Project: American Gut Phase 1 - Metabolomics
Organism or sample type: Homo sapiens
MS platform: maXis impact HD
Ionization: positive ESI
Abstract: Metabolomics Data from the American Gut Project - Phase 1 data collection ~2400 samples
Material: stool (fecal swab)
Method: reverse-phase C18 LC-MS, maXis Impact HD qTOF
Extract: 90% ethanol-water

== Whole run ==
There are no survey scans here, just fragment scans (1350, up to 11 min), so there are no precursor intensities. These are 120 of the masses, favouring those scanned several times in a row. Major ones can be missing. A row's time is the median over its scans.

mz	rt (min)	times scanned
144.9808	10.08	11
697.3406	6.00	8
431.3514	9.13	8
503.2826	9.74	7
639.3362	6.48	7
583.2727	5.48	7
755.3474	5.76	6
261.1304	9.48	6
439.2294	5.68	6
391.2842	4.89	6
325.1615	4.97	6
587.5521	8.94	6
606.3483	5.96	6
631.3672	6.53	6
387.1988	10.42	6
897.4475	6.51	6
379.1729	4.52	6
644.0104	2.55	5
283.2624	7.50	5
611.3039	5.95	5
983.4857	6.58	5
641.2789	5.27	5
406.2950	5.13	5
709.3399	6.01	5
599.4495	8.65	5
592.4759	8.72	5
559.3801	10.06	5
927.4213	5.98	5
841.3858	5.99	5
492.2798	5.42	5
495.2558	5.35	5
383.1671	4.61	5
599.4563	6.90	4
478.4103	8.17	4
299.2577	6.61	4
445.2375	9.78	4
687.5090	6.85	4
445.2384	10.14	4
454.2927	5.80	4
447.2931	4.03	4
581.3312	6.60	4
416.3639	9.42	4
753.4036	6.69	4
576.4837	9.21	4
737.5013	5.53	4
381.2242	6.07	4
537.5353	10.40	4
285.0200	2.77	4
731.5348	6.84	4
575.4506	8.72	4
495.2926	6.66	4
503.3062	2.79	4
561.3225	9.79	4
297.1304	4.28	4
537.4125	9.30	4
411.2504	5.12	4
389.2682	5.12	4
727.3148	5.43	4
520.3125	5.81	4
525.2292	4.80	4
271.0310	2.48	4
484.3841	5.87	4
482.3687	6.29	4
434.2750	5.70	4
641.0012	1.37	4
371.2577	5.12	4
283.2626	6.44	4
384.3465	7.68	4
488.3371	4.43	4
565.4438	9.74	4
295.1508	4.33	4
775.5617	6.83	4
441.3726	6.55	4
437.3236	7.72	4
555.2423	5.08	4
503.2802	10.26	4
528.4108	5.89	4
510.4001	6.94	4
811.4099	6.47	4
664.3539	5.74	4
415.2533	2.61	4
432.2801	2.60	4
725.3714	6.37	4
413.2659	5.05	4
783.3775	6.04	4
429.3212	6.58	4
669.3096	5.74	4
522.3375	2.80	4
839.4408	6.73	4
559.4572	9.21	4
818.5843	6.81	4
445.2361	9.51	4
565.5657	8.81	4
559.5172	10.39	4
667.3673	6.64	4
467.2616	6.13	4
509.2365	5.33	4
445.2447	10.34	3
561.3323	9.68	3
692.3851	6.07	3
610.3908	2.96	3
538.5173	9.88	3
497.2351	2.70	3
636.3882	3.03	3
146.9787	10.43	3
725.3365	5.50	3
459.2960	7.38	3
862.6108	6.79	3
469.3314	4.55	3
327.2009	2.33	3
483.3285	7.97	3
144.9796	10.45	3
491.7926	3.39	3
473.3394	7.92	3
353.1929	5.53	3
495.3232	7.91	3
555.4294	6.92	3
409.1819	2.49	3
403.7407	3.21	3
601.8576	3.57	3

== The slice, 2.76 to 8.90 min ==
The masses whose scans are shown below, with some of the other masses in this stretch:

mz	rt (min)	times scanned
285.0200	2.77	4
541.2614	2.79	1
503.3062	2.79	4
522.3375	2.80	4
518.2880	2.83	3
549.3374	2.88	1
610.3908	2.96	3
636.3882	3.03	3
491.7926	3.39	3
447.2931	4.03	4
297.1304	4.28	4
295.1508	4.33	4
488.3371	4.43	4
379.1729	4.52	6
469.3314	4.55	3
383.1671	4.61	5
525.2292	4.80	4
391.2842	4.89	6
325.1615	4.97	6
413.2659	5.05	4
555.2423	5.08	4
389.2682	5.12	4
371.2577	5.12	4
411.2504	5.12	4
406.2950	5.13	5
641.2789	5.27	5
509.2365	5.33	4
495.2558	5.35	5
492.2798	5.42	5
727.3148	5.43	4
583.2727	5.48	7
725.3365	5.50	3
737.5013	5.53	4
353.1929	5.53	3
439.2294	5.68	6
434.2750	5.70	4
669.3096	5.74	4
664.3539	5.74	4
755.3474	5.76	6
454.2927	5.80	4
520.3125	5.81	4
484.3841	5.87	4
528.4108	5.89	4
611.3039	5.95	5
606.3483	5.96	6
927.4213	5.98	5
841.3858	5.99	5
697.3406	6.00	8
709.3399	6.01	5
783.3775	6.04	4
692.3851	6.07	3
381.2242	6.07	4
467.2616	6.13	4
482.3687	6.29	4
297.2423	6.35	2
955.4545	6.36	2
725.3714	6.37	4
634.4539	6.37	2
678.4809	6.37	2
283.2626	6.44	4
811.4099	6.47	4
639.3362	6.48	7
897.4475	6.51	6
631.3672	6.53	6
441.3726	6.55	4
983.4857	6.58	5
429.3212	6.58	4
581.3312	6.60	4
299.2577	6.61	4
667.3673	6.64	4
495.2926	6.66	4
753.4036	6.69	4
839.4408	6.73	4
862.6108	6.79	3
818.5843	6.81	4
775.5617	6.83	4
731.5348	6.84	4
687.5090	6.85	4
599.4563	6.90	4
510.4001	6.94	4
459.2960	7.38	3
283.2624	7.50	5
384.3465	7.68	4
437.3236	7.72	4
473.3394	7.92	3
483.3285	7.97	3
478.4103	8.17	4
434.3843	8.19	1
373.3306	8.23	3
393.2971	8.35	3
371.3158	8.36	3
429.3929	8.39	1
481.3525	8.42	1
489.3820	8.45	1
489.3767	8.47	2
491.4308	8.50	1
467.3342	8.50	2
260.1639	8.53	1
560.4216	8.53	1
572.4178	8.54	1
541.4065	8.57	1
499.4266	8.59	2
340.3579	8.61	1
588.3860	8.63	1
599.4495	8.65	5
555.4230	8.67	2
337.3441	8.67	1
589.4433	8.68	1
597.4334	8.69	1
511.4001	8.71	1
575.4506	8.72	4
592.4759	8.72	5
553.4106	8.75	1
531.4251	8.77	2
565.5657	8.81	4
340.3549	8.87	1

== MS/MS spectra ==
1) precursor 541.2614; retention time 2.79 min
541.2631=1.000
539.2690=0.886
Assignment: Tentative composition C22H46KO12+. Another ion of the same compound would help confirm this.

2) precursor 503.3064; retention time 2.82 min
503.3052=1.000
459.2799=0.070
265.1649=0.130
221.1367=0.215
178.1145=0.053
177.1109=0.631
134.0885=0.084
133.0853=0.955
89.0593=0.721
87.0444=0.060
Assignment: Putatively undecaethylene glycol (C22H46O12, [M+H]+): OCCOCCOCCOCCOCCOCCOCCOCCOCCOCCOCCO.
Peaks: 503.3052 precursor; 265.1649 C12H25O6+; 221.1367 C10H21O5+; 177.1109 C8H17O4+; 133.0853 C6H13O3+; 89.0593 C4H9O2+; 87.0444 C4H7O2+

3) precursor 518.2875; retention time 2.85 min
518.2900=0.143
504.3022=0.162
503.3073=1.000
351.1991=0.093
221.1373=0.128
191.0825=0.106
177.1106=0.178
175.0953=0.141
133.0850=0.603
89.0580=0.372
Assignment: No formula scored well. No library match.

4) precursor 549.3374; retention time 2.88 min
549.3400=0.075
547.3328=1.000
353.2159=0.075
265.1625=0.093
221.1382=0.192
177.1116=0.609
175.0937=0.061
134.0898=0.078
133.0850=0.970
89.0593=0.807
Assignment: By mass alone: 89.0593 C4H9O2+. No formula scored well. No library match.

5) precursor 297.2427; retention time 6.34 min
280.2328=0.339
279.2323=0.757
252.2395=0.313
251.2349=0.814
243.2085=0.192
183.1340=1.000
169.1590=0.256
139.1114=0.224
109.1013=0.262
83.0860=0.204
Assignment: Ion formula C18H33O3+; adduct and structure open.
Peaks: 279.2323 C18H31O2+ loss of H2O; 251.2349 C17H31O+ loss of CH2O2; 169.1590 C11H21O+; 139.1114 C9H15O+; 109.1013 C8H13+; 83.0860 C6H11+

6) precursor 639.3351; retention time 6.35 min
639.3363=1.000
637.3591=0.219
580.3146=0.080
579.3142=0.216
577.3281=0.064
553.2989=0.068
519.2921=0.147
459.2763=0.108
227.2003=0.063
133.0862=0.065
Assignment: Tentative composition C31H52NaO12+. This scan alone may not settle the call.
Peaks: 639.3363 precursor; 459.2763 C20H43O11+; 227.2003 C14H27O2+; 133.0862 C6H13O3+

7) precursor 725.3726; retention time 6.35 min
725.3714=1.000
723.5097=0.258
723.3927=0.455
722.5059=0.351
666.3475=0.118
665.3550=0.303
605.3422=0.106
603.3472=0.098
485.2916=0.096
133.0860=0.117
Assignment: Tentative composition C35H58NaO14+. This scan alone may not settle the call.

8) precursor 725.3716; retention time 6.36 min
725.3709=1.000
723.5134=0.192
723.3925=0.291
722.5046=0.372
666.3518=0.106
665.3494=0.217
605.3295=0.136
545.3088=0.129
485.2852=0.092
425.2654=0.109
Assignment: Tentative composition C35H58NaO14+. This scan alone may not settle the call.

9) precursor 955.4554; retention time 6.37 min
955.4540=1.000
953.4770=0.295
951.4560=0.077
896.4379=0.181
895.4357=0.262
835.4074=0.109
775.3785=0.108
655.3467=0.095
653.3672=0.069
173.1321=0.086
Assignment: Mass differences fit C2H4O2 to 895.4357. By mass alone: 173.1321 C13H17+. No formula scored well. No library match.

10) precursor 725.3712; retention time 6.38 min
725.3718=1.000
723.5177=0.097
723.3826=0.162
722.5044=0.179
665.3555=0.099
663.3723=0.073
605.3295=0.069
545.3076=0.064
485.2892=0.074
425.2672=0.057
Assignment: Tentative composition C35H58NaO14+. This scan alone may not settle the call.

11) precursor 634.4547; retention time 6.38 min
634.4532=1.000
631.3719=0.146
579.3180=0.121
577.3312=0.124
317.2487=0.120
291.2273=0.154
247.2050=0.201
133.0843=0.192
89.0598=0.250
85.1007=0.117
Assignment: Tentative composition C33H64NO10+.

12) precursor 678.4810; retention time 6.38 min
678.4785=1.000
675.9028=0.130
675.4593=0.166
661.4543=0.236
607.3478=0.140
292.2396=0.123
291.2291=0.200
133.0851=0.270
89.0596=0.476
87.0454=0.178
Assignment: Tentative composition C35H68NO11+.

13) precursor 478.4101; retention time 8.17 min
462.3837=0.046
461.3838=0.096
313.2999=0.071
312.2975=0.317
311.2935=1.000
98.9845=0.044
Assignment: Ion formula C26H56NO6+; adduct and structure open. Some main peaks are unassigned, so the spectrum may be mixed.

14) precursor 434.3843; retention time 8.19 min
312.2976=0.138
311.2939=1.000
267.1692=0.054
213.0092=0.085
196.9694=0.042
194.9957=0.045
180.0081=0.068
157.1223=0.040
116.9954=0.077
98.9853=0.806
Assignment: Ion formula C24H52NO5+; adduct and structure open. Some main peaks are unassigned, so the spectrum may be mixed.

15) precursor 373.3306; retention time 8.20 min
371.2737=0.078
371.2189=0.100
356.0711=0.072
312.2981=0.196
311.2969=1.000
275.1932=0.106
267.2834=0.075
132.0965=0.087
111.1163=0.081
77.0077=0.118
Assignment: Tentative composition C22H45O4+. This scan alone may not settle the call.

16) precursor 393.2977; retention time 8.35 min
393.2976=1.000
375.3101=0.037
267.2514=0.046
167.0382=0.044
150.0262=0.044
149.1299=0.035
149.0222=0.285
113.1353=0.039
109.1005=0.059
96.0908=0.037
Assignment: Tentative composition C24H41O4+. This scan alone may not settle the call.

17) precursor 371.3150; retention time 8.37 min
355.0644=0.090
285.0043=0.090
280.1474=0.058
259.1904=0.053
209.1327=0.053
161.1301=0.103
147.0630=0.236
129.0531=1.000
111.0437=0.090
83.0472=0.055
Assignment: Ion formula C22H43O4+; adduct and structure open. This scan alone may not settle the call. Some main peaks are unassigned, so the spectrum may be mixed.

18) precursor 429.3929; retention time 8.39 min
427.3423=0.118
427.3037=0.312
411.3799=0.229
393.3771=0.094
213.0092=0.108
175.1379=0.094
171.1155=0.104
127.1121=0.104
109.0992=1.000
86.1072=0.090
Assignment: Tentative composition C26H53O4+. This scan alone may not settle the call. Some main peaks are unassigned, so the spectrum may be mixed.

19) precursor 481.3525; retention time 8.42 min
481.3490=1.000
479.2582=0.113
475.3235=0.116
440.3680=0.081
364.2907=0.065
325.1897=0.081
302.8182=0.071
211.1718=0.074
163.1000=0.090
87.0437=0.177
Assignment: Tentative composition C26H50NaO6+. Another ion of the same compound would help confirm this.

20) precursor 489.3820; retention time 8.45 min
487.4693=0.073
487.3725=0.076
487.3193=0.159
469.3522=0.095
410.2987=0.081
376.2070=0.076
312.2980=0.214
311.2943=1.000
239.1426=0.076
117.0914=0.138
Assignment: By mass alone: 117.0914 C6H13O2+. No formula scored well. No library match.

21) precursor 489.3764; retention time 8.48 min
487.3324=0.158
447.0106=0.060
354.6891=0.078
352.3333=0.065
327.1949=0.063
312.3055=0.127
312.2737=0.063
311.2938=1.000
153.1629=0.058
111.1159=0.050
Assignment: Tentative composition C27H53O7+. This scan alone may not settle the call.
Peaks: 311.2938 C20H39O2+; 153.1629 C11H21+; 111.1159 C8H15+

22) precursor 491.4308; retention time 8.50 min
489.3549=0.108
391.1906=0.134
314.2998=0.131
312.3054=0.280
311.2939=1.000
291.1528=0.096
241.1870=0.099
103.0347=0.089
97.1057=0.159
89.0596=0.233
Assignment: Ion formula C28H59O6+; adduct and structure open. This scan alone may not settle the call. Some main peaks are unassigned, so the spectrum may be mixed.

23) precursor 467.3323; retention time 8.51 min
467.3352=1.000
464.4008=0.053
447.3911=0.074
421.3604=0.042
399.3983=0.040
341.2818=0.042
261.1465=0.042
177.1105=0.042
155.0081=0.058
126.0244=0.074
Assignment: Tentative composition C25H48NaO6+. Another ion of the same compound would help confirm this.

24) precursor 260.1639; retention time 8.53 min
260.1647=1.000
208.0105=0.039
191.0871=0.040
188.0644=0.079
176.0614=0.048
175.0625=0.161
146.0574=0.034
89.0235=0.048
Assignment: [M+H]+ of C16H21NO2; best candidate, uncertain: 2-heptyl-3-hydroxy-4(1H)-Quinolone, CCCCCCCc1nc2ccccc2c(O)c1O.

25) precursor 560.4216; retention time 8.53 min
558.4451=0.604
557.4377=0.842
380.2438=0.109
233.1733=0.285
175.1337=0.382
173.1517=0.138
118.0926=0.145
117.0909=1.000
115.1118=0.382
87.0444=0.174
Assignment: By mass alone: 115.1118 C7H15O+, 87.0444 C4H7O2+. No formula scored well. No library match.

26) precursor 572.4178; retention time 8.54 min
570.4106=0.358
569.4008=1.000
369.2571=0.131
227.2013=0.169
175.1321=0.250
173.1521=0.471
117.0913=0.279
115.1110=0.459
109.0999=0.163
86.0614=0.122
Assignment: Tentative composition C31H58NO8+. This spectrum alone may not be enough to confirm it.

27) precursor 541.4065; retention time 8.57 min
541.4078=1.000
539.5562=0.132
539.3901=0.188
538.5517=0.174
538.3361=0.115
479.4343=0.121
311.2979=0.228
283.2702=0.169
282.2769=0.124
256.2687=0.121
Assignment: Tentative composition C29H58NaO7+. Another ion of the same compound would help confirm this.

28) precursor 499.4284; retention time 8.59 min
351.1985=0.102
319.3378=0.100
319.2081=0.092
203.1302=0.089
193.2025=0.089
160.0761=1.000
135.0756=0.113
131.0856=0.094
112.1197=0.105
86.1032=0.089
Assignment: Tentatively N-behenoyl-5-hydroxytryptamide, CCCCCCCCCCCCCCCCCCCCCC(=O)NCCc1c[nH]c2ccc(O)cc12 or a related isomer (C32H54N2O2, [M+H]+). This scan alone may not settle the call.
Chance of each structure for C32H54N2O2 [M+H]+: N-behenoyl-5-hydroxytryptamide, CCCCCCCCCCCCCCCCCCCCCC(=O)NCCc1c[nH]c2ccc(O)cc12, p=0.35; none of these, p=0.65
Peaks: 160.0761 C10H10NO+; 131.0856 C10H11+

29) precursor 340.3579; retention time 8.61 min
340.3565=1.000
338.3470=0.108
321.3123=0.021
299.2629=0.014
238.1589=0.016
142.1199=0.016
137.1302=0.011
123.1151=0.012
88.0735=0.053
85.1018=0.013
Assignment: Tentative composition C22H46NO+. This scan alone may not settle the call.

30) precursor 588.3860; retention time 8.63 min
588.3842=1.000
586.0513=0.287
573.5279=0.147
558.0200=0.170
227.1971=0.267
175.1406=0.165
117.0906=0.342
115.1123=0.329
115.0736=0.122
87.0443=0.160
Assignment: By mass alone: 115.1123 C7H15O+, 87.0443 C4H7O2+. No formula scored well. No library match.

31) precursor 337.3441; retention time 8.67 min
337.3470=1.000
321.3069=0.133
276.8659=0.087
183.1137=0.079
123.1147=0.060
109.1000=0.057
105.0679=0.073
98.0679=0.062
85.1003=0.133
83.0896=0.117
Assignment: Tentative composition C23H45O+. This scan alone may not settle the call.

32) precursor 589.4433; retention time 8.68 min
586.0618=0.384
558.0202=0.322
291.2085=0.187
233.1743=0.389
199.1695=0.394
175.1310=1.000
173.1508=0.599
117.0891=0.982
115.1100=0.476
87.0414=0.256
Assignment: Tentative composition C36H61O6+. This scan alone may not settle the call. Some main peaks are unassigned, so the spectrum may be mixed.

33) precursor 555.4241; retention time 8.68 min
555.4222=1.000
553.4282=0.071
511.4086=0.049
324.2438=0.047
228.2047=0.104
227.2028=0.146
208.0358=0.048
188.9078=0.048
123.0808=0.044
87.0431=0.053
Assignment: Tentative composition C30H60NaO7+. This scan alone may not settle the call.

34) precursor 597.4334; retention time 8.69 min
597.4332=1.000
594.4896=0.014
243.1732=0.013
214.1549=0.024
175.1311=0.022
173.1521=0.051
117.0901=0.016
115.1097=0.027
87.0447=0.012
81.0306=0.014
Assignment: Tentative composition C32H62NaO8+. Another ion of the same compound would help confirm this.

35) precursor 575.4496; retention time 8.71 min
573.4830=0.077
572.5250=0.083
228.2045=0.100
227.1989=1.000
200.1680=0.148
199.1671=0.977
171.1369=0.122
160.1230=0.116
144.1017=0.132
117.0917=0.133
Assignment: Tentative composition C32H63O8+. This scan alone may not settle the call. Some main peaks are unassigned, so the spectrum may be mixed.

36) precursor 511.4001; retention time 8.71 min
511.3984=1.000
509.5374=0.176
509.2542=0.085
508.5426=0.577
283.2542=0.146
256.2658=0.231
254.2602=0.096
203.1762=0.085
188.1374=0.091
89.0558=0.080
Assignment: Tentative composition C28H56NaO6+. This scan alone may not settle the call.

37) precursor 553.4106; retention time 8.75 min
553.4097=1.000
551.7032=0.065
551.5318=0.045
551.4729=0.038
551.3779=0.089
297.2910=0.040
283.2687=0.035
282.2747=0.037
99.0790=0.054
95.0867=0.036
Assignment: Tentative composition C30H58NaO7+. This scan alone may not settle the call.

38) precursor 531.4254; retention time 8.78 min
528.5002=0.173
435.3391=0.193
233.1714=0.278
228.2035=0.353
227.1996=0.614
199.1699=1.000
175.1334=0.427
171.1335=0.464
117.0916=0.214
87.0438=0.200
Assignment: Tentative composition C30H59O7+.

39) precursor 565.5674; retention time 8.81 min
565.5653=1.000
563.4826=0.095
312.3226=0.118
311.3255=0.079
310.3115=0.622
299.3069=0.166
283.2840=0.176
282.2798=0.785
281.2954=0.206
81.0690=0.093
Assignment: Tentative composition C36H73N2O2+.
Chance of each structure for C36H72N2O2 [M+H]+: N-[2-(hexadecanoylamino)ethyl]octadecanamide, CCCCCCCCCCCCCCCCCC(=O)NCCNC(=O)CCCCCCCCCCCCCCC, p=0.20; N-[4-(hexadecanoylamino)butyl]hexadecanamide, CCCCCCCCCCCCCCCC(=O)NCCCCNC(=O)CCCCCCCCCCCCCCC, p=0.03; none of these, p=0.77
Peaks: 565.5653 precursor; 310.3115 C20H40NO+; 299.3069 C18H39N2O+; 282.2798 C18H36NO+; 281.2954 C18H37N2+; 81.0690 C6H9+

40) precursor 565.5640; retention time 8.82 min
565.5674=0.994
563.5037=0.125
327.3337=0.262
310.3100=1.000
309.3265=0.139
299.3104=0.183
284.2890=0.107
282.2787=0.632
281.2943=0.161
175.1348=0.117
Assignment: Likely N-[2-(hexadecanoylamino)ethyl]octadecanamide, CCCCCCCCCCCCCCCCCC(=O)NCCNC(=O)CCCCCCCCCCCCCCC or a close isomer (C36H72N2O2, [M+H]+). Class: Fatty Acyls. This scan alone may not settle the call.
Peaks: 565.5674 precursor; 310.3100 C20H40NO+; 309.3265 C20H41N2+; 282.2787 C18H36NO+; 281.2943 C18H37N2+; 175.1348 C12H17N+•

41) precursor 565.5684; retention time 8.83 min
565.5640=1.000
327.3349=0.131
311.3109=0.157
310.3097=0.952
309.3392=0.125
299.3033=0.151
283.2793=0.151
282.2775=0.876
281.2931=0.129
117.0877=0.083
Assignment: Likely N-[2-(hexadecanoylamino)ethyl]octadecanamide, CCCCCCCCCCCCCCCCCC(=O)NCCNC(=O)CCCCCCCCCCCCCCC or a close isomer (C36H72N2O2, [M+H]+). Class: Fatty Acyls.
Peaks: 565.5640 precursor; 327.3349 C20H43N2O+; 310.3097 C20H40NO+; 299.3033 C18H39N2O+; 282.2775 C18H36NO+; 281.2931 C18H37N2+

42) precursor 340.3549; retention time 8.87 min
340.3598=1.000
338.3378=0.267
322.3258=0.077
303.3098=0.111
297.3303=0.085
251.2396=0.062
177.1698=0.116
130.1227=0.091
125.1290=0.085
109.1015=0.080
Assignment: By mass alone: 130.1227 C7H16NO+, 109.1015 C8H13+. No formula scored well. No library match.

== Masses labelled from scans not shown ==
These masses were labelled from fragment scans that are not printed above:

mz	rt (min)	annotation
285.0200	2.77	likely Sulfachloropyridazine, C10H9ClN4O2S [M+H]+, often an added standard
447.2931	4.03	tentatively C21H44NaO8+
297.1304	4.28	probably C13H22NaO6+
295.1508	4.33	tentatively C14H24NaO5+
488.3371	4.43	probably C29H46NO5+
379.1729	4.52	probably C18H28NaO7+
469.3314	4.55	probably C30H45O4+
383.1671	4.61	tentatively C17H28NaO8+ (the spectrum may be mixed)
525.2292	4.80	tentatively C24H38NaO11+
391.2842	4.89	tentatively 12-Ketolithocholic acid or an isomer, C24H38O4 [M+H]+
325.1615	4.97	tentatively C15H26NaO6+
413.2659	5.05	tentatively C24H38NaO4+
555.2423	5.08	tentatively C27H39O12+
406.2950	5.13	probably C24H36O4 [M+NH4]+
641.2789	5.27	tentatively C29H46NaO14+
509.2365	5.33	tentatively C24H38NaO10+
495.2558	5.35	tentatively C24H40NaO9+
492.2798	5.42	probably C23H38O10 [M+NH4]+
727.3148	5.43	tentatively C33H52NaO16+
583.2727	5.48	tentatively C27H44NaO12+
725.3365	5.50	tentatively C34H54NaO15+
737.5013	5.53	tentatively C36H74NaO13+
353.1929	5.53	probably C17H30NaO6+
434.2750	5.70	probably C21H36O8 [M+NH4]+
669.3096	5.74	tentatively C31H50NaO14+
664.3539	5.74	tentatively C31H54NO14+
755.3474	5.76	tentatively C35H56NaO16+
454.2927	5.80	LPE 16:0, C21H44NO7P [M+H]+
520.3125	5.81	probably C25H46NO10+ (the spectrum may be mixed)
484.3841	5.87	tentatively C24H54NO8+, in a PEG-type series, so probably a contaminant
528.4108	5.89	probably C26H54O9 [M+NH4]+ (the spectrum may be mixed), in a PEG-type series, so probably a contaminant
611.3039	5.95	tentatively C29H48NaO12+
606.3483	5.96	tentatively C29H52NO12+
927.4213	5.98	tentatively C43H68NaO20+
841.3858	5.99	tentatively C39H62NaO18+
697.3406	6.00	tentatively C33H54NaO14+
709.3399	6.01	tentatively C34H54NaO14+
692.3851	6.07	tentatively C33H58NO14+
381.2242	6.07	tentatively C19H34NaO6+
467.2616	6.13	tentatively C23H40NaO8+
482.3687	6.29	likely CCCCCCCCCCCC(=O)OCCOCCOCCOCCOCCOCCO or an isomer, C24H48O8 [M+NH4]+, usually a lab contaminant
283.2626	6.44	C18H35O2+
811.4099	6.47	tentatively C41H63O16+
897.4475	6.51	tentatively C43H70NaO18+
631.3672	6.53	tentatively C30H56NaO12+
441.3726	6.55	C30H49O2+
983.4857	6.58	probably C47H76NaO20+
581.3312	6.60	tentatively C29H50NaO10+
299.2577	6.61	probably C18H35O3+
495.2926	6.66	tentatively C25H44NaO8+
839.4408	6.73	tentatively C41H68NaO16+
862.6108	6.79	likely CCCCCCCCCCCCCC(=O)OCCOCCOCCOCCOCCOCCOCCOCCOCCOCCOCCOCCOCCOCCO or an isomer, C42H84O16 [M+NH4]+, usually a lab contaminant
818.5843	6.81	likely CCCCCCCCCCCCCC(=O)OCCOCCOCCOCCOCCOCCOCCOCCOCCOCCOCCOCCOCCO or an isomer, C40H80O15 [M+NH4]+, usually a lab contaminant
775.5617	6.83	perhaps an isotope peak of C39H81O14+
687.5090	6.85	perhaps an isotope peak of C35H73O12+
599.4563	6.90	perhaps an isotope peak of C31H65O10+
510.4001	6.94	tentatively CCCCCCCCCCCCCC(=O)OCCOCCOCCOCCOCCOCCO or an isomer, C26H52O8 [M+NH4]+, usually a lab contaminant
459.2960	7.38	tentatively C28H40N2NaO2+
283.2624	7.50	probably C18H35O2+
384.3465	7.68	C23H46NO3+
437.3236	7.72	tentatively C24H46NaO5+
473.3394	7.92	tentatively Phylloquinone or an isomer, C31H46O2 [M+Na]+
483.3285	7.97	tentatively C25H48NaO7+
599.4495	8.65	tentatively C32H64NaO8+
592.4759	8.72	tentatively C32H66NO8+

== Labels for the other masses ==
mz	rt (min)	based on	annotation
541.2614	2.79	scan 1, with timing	probably [M+K]+ of the molecule that gives 503.3062 (putatively undecaethylene glycol), usually a lab contaminant
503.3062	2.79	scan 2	putatively undecaethylene glycol, C22H46O12 [M+H]+, usually a lab contaminant
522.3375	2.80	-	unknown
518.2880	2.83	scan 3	unknown
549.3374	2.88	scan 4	unknown
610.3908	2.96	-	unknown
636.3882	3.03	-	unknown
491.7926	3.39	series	likely a PEG-type polymer or detergent, in a series 44.026 Da apart in neutral mass
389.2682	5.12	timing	probably [M+H]+ of the molecule that gives 406.2950 (C24H36O4)
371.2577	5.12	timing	probably [M+H-H2O]+ of the molecule that gives 406.2950 (C24H36O4)
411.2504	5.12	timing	probably [M+Na]+ of the molecule that gives 406.2950 (C24H36O4)
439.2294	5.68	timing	probably [M+Na]+ of the molecule that gives 434.2750 (C21H36O8)
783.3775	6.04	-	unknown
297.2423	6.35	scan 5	C18H33O3+
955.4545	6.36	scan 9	unknown
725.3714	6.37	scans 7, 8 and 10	tentatively C35H58NaO14+
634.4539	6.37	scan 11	tentatively C33H64NO10+
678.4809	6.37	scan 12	tentatively C35H68NO11+
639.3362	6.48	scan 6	tentatively C31H52NaO12+
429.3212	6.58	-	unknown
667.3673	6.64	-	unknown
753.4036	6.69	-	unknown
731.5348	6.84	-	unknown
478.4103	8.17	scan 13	probably C26H56NO6+ (the spectrum may be mixed)
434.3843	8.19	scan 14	probably C24H52NO5+ (the spectrum may be mixed)
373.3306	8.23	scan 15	tentatively C22H45O4+
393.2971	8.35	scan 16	tentatively C24H41O4+
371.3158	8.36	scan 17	probably C22H43O4+ (the spectrum may be mixed)
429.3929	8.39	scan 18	tentatively C26H53O4+ (the spectrum may be mixed)
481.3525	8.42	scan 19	tentatively C26H50NaO6+
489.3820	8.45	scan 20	unknown
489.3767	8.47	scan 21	tentatively C27H53O7+
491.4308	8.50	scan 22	probably C28H59O6+ (the spectrum may be mixed)
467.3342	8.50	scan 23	tentatively C25H48NaO6+
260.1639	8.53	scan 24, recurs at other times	tentatively 2-heptyl-3-hydroxy-4(1H)-Quinolone, C16H21NO2 [M+H]+ (perhaps background, or a peak's tail)
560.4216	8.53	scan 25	unknown
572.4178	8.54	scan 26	tentatively C31H58NO8+
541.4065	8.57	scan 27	tentatively C29H58NaO7+
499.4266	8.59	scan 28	tentatively N-behenoyl-5-hydroxytryptamide or an isomer, C32H54N2O2 [M+H]+
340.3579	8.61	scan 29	tentatively C22H46NO+
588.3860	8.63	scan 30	unknown
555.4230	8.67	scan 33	tentatively C30H60NaO7+
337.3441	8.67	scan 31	tentatively C23H45O+
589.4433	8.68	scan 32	tentatively C36H61O6+ (the spectrum may be mixed)
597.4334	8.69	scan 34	tentatively C32H62NaO8+
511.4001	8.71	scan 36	tentatively C28H56NaO6+
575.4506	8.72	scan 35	tentatively C32H63O8+ (the spectrum may be mixed)
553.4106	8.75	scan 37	tentatively C30H58NaO7+
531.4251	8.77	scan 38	tentatively C30H59O7+
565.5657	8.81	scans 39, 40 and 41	likely N-[2-(hexadecanoylamino)ethyl]octadecanamide or an isomer, C36H72N2O2 [M+H]+, usually a lab contaminant
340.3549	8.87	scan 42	unknown

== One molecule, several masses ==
- At 2.79 min, 2 masses probably come from one molecule, putatively undecaethylene glycol (C22H46O12), usually a lab contaminant: 503.3062 [M+H]+ and 541.2614 [M+K]+.
- At 5.13 min, 4 masses probably come from one molecule, C24H36O4: 406.2950 [M+NH4]+, 389.2682 [M+H]+, 411.2504 [M+Na]+ and 371.2577 [M+H-H2O]+.
- At 5.70 min, 2 masses probably come from one molecule, C21H36O8: 434.2750 [M+NH4]+ and 439.2294 [M+Na]+.